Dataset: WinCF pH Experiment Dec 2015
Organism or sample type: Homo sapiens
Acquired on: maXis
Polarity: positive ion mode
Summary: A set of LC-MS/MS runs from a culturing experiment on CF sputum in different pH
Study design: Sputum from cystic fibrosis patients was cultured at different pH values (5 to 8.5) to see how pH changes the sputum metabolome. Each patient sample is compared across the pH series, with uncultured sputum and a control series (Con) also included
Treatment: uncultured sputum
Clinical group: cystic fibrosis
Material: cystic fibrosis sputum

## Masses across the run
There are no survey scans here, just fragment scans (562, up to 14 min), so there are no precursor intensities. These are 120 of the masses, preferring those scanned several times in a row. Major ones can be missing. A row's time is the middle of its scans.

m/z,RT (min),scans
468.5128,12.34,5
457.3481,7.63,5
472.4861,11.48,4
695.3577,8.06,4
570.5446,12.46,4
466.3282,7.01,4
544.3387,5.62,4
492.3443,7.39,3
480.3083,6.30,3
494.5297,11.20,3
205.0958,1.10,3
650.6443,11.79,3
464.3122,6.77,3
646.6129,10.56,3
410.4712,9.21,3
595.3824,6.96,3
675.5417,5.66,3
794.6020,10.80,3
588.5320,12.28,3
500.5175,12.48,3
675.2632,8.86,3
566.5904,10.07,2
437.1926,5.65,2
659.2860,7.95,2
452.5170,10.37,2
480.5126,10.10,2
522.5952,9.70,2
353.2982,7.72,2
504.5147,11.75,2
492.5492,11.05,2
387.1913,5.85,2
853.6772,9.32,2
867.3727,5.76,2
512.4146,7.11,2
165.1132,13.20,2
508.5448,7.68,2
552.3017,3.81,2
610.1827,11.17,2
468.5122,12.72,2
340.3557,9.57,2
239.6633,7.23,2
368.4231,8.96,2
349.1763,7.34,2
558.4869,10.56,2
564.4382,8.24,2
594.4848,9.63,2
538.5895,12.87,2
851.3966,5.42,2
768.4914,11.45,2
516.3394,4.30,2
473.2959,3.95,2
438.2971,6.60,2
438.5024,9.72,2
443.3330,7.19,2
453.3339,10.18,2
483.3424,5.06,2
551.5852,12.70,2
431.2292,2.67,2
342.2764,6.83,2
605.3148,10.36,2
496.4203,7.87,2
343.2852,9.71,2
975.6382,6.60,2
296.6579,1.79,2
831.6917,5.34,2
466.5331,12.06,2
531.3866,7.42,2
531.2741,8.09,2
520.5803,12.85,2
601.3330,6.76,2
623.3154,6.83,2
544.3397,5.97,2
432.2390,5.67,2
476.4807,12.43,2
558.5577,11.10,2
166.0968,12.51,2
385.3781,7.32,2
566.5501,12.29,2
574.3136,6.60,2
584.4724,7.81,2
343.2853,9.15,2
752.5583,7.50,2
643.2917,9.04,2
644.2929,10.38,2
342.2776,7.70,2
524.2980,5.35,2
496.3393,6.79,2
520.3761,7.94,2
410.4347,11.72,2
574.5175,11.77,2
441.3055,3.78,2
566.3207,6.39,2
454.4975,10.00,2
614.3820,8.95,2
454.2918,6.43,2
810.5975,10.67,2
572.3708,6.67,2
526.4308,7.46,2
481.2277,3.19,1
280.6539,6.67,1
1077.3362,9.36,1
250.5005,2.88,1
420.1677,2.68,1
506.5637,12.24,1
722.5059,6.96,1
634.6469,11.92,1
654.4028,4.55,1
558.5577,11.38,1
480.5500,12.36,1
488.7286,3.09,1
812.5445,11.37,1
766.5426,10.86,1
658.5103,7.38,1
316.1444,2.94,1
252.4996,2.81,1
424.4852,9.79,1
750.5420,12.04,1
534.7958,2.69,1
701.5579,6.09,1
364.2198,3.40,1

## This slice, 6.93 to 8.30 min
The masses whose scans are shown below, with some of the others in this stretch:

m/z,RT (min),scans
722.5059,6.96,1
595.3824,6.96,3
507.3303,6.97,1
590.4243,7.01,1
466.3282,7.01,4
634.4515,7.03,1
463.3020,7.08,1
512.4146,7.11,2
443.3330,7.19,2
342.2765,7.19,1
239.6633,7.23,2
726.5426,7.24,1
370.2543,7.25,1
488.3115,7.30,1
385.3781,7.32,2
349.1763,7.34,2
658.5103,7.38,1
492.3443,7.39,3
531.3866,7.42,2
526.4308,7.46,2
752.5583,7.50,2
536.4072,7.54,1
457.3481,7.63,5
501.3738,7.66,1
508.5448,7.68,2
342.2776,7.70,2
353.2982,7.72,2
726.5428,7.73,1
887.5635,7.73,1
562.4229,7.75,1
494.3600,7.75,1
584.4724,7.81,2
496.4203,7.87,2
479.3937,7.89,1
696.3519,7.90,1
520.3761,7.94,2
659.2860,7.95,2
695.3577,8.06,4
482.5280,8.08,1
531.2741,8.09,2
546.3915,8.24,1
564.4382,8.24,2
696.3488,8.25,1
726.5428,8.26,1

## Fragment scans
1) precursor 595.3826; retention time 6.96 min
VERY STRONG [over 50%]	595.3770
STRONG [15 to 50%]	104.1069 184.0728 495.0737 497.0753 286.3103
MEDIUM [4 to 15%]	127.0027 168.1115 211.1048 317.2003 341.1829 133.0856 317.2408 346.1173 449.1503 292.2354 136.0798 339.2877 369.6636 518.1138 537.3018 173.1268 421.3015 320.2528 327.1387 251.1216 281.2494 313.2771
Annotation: Small ions: 127.0027 C5H3O4+, 104.1069 C5H14NO+. Commonly read as 104.1069 (choline), though other structures fit. Formula: undetermined. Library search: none.

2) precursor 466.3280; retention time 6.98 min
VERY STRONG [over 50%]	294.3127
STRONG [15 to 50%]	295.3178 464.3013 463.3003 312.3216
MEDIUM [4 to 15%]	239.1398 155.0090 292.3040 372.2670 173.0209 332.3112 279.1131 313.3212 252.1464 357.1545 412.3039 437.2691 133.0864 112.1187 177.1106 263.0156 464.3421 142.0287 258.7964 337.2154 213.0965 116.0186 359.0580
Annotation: Ion formula probably C23H49NO6P+. Confidence 0.63.
Fragment ions: 372.2670 = C20H39NO3P+ | 294.3127 = C20H40N+ | 239.1398 = C10H24O4P+ | 173.0209 = C3H10O6P+ | 155.0090 = C3H8O5P+

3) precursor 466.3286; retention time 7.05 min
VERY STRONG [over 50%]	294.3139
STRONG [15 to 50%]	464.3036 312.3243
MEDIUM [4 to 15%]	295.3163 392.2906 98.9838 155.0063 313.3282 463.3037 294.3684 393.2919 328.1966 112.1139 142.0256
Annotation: Probably LPE O-18:1, C23H48NO6P, as [M+H]+. Confidence 0.75.
Fragment ions: 392.2906 = C20H43NO4P+ | 312.3243 = C20H42NO+ | 294.3139 = C20H40N+ | 142.0256 = C2H9NO4P+ | 98.9838 = H4O4P+

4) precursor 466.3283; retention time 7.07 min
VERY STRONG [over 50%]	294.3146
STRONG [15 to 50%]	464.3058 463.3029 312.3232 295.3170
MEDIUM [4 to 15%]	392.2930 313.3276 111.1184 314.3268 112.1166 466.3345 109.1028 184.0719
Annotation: Probably LPE O-18:1, C23H48NO6P, as [M+H]+. This scan alone may not settle the call. Confidence 0.72.
Fragment ions: 392.2930 = C20H43NO4P+ | 312.3232 = C20H42NO+ | 294.3146 = C20H40N+

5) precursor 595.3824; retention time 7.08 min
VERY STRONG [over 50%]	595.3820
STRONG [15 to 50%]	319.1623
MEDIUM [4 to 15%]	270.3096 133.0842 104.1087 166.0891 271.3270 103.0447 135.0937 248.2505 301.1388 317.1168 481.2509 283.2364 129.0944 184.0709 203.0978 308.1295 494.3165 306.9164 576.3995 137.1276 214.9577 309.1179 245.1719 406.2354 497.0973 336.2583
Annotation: Ion formula probably C31H56NaO9+. This ion alone may not settle the call.

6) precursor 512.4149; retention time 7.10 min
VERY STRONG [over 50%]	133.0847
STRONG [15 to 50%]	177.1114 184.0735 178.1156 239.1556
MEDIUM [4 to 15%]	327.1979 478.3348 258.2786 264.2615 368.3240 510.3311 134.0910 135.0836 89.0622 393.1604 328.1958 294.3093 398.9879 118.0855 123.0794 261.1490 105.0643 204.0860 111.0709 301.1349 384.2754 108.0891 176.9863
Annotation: Ion formula probably C26H58NO8+. This scan alone may not settle the call. Confidence 0.73.
Structure candidates for C26H54O8 [M+NH4]+, most likely first: Dodecylheptaglycol, CCCCCCCCCCCCOCCOCCOCCOCCOCCOCCOCCO: 0.24 | CCCCCCOCCOCCOCCOCCOCCOCCOCCOCCCCCC: 0.04 | CCCCCCCC(CCCC)OCCOCCOCCOCCOCCOCCOCCO: 0.03 | something else: 0.69
Fragment ions: 328.1958 = C13H30NO8+ | 327.1979 = C14H31O8+ | 258.2786 = C16H36NO+ | 204.0860 = C8H14NO5+ | 177.1114 = C8H17O4+ | 133.0847 = C6H13O3+ | 123.0794 = C8H11O+

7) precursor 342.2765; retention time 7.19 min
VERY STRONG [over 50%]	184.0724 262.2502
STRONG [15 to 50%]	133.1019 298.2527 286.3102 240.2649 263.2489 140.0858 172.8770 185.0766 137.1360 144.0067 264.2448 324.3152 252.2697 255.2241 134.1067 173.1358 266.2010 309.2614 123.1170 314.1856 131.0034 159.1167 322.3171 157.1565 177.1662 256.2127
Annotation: Small ions: 159.1167 C12H15+, 123.1170 C9H15+. Formula: undetermined. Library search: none.

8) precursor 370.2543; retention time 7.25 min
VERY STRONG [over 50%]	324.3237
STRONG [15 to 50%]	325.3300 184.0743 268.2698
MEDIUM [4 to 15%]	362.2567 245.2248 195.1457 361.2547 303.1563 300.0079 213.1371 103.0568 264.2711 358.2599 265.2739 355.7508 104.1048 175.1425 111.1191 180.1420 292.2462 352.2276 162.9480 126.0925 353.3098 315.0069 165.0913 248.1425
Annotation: Ion formula probably C20H36NO5+. This spectrum alone may not be enough to confirm it. Much of the strong signal is not assigned to this ion.

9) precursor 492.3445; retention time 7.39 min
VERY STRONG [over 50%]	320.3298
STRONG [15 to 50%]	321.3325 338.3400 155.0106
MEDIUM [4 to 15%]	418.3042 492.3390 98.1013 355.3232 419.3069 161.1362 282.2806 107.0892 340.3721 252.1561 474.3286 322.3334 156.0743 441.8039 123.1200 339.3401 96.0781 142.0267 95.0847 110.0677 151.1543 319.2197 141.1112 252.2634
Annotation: A weak lead: LPE O-20:2, C25H50NO6P, [M+H]+. Confidence 0.58.
Fragment ions: 492.3390 = precursor | 418.3042 = C22H45NO4P+ | 338.3400 = C22H44NO+ | 320.3298 = C22H42N+ | 155.0106 = C3H8O5P+ | 142.0267 = C2H9NO4P+ | 95.0847 = C7H11+

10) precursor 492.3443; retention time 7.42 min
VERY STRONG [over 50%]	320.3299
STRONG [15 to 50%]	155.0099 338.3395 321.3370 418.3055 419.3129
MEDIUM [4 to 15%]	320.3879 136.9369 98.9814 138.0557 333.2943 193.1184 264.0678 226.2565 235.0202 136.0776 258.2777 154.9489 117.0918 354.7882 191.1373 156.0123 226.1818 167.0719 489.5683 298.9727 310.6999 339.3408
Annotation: Ion formula probably C25H51NO6P+. This scan alone may not settle the call. Confidence 0.60.
Fragment ions: 418.3055 = C22H45NO4P+ | 338.3395 = C22H44NO+ | 320.3299 = C22H42N+ | 258.2777 = C16H36NO+ | 155.0099 = C3H8O5P+

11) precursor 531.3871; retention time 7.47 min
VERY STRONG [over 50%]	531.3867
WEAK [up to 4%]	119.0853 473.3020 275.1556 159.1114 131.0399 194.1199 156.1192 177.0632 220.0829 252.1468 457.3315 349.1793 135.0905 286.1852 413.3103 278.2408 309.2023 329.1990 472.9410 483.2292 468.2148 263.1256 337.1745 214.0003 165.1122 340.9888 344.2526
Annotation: The ion is C27H56NaO8+. This ion alone may not settle the call.

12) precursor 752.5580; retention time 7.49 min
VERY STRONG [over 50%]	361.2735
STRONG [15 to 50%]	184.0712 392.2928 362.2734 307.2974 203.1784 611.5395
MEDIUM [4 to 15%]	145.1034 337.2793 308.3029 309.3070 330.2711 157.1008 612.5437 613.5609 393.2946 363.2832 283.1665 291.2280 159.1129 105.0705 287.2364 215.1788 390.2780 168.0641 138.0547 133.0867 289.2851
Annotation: The ion is C43H79NO7P+. Confidence 0.99.
Fragment ions: 612.5437 = C37H75NO3P+ | 611.5395 = C41H71O3+ | 361.2735 = C23H37O3+ | 307.2974 = C21H39O+ | 287.2364 = C20H31O+ | 215.1788 = C16H23+ | 203.1784 = C15H23+ | 168.0641 = C8H10NO3+ | 157.1008 = C12H13+ | 138.0547 = C7H8NO2+ | 105.0705 = C8H9+

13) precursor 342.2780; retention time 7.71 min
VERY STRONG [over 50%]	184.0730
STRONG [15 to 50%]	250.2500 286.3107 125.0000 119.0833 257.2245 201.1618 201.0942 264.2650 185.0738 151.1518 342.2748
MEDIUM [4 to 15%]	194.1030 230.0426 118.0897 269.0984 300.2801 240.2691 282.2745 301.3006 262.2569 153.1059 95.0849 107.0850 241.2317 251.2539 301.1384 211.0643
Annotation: Small ions: 107.0850 C8H11+, 95.0849 C7H11+. Formula: undetermined. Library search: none.

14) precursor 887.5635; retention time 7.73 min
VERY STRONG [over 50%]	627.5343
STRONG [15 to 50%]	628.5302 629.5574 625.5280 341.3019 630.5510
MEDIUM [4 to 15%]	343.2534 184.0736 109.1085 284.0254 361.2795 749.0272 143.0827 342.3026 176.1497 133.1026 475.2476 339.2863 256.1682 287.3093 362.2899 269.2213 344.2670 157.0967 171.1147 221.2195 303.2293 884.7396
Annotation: A weak lead: PI 38:4, C47H83O13P, [M+H]+. Confidence 0.58.
Fragment ions: 629.5574 = C38H78O4P+ | 627.5343 = C41H71O4+ | 475.2476 = C30H35O5+ | 341.3019 = C21H41O3+ | 339.2863 = C21H39O3+ | 303.2293 = C20H31O2+

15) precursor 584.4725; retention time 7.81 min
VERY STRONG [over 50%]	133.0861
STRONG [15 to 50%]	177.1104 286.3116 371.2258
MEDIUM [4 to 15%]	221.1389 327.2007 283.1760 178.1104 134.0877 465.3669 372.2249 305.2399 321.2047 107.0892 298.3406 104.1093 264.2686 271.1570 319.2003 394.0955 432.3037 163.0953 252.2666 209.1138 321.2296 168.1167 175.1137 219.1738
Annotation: Ion formula probably C30H66NO9+. Confidence 0.58.
Structure candidates for C30H62O9 [M+NH4]+, most likely first: CCCCCCCCCCCCCCOCCOCCOCCOCCOCCOCCOCCOCCO: 0.44 | something else: 0.56
Fragment ions: 371.2258 = C16H35O9+ | 327.2007 = C14H31O8+ | 321.2047 = C19H29O4+ | 264.2686 = C18H34N+ | 252.2666 = C17H34N+ | 221.1389 = C10H21O5+ | 219.1738 = C15H23O+ | 177.1104 = C8H17O4+ | 163.0953 = C7H15O4+ | 133.0861 = C6H13O3+

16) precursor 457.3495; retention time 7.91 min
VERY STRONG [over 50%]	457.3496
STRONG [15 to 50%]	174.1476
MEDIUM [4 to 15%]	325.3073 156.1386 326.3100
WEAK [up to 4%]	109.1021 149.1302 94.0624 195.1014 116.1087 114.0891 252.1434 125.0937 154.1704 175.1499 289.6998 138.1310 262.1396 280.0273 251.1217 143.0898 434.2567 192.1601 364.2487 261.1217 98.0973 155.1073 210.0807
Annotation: Precursor loses C5H8O4 to 325.3073. Small ions: 156.1386 C9H18NO+. Formula: undetermined. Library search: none.

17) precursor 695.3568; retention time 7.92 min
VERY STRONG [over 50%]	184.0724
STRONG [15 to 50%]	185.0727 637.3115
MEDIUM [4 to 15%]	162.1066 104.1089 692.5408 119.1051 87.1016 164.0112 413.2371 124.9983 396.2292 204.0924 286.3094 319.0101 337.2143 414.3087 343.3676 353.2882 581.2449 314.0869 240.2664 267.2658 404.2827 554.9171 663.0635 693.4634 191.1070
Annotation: Small ions: 119.1051 C6H15O2+. Formula: undetermined. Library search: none.

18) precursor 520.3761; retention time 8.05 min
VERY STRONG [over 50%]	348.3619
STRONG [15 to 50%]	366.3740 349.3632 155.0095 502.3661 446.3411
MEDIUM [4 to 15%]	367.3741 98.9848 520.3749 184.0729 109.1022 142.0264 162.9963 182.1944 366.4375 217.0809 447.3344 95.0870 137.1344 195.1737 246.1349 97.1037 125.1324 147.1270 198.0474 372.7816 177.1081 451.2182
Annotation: Probably LPE O-22:2, C27H54NO6P, as [M+H]+. Confidence 0.83.
Fragment ions: 520.3749 = precursor | 502.3661 = C27H53NO5P+ | 366.3740 = C24H48NO+ | 348.3619 = C24H46N+ | 195.1737 = C13H23O+ | 155.0095 = C3H8O5P+ | 142.0264 = C2H9NO4P+ | 125.1324 = C9H17+ | 98.9848 = H4O4P+

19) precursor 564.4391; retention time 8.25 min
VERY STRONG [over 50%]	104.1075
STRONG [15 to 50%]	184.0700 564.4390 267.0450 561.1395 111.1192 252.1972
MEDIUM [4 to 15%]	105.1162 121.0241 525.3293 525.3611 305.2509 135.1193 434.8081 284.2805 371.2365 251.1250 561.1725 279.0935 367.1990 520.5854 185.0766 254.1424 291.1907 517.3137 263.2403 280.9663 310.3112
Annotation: Ion formula probably C30H63NO6P+. This scan alone may not settle the call. Much of the strong signal is not assigned to this ion.

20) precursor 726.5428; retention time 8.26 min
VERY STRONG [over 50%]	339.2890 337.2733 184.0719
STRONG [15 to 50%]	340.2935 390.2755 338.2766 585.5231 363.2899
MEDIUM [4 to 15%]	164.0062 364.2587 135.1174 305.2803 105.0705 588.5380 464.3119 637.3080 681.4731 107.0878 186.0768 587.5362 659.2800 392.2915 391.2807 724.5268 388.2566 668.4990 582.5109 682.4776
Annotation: The ion is C41H77NO7P+. Confidence 0.99. Class: Glycerophospholipids.
Fragment ions: 682.4776 = C38H69NO7P+ | 668.4990 = C38H71NO6P+ | 587.5362 = C39H71O3+ | 585.5231 = C39H69O3+ | 464.3119 = C23H47NO6P+ | 364.2587 = C18H39NO4P+ | 363.2899 = C23H39O3+ | 339.2890 = C21H39O3+ | 337.2733 = C21H37O3+ | 135.1174 = C10H15+ | 105.0705 = C8H9+

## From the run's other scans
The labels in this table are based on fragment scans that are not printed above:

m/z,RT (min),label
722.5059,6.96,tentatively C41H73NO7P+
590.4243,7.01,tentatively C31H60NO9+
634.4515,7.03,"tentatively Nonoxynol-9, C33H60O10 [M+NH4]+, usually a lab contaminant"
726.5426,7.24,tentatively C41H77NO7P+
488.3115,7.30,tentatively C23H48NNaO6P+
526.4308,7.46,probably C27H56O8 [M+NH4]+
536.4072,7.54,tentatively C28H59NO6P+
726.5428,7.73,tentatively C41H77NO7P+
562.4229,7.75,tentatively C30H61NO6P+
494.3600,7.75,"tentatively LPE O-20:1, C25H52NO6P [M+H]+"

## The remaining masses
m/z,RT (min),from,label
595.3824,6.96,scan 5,"tentatively C31H56NaO9+, in a PEG-type series, so probably a contaminant"
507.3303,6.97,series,"likely an ethoxylated polymer, one of a series with steps of C2H4O"
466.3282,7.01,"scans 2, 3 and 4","likely LPE O-18:1, C23H48NO6P [M+H]+"
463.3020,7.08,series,"likely an ethoxylated polymer, one of a series with steps of C2H4O"
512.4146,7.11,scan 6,tentatively C26H58NO8+
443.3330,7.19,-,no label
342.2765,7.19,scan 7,no label
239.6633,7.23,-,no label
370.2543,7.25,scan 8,tentatively C20H36NO5+ (the spectrum may be mixed)
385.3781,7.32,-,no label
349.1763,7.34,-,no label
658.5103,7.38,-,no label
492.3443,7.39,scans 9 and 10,"tentatively LPE O-20:2, C25H50NO6P [M+H]+"
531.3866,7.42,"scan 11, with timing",probably [M+Na]+ of the molecule that gives 526.4308 (C27H56O8)
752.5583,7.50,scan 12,C43H79NO7P+
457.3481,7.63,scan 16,no label
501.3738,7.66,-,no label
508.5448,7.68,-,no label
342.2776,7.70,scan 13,no label
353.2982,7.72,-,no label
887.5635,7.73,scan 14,"tentatively PI 38:4, C47H83O13P [M+H]+"
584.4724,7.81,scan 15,tentatively C30H66NO9+
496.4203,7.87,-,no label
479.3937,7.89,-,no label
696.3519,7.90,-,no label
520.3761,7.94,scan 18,"likely LPE O-22:2, C27H54NO6P [M+H]+"
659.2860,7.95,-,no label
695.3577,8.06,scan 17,no label
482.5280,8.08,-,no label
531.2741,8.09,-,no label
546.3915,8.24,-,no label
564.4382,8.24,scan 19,tentatively C30H63NO6P+ (the spectrum may be mixed)
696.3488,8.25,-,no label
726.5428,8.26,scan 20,C41H77NO7P+

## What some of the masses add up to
- At 7.46 min, 2 masses probably come from one molecule, C27H56O8: 526.4308 [M+NH4]+ and 531.3866 [M+Na]+.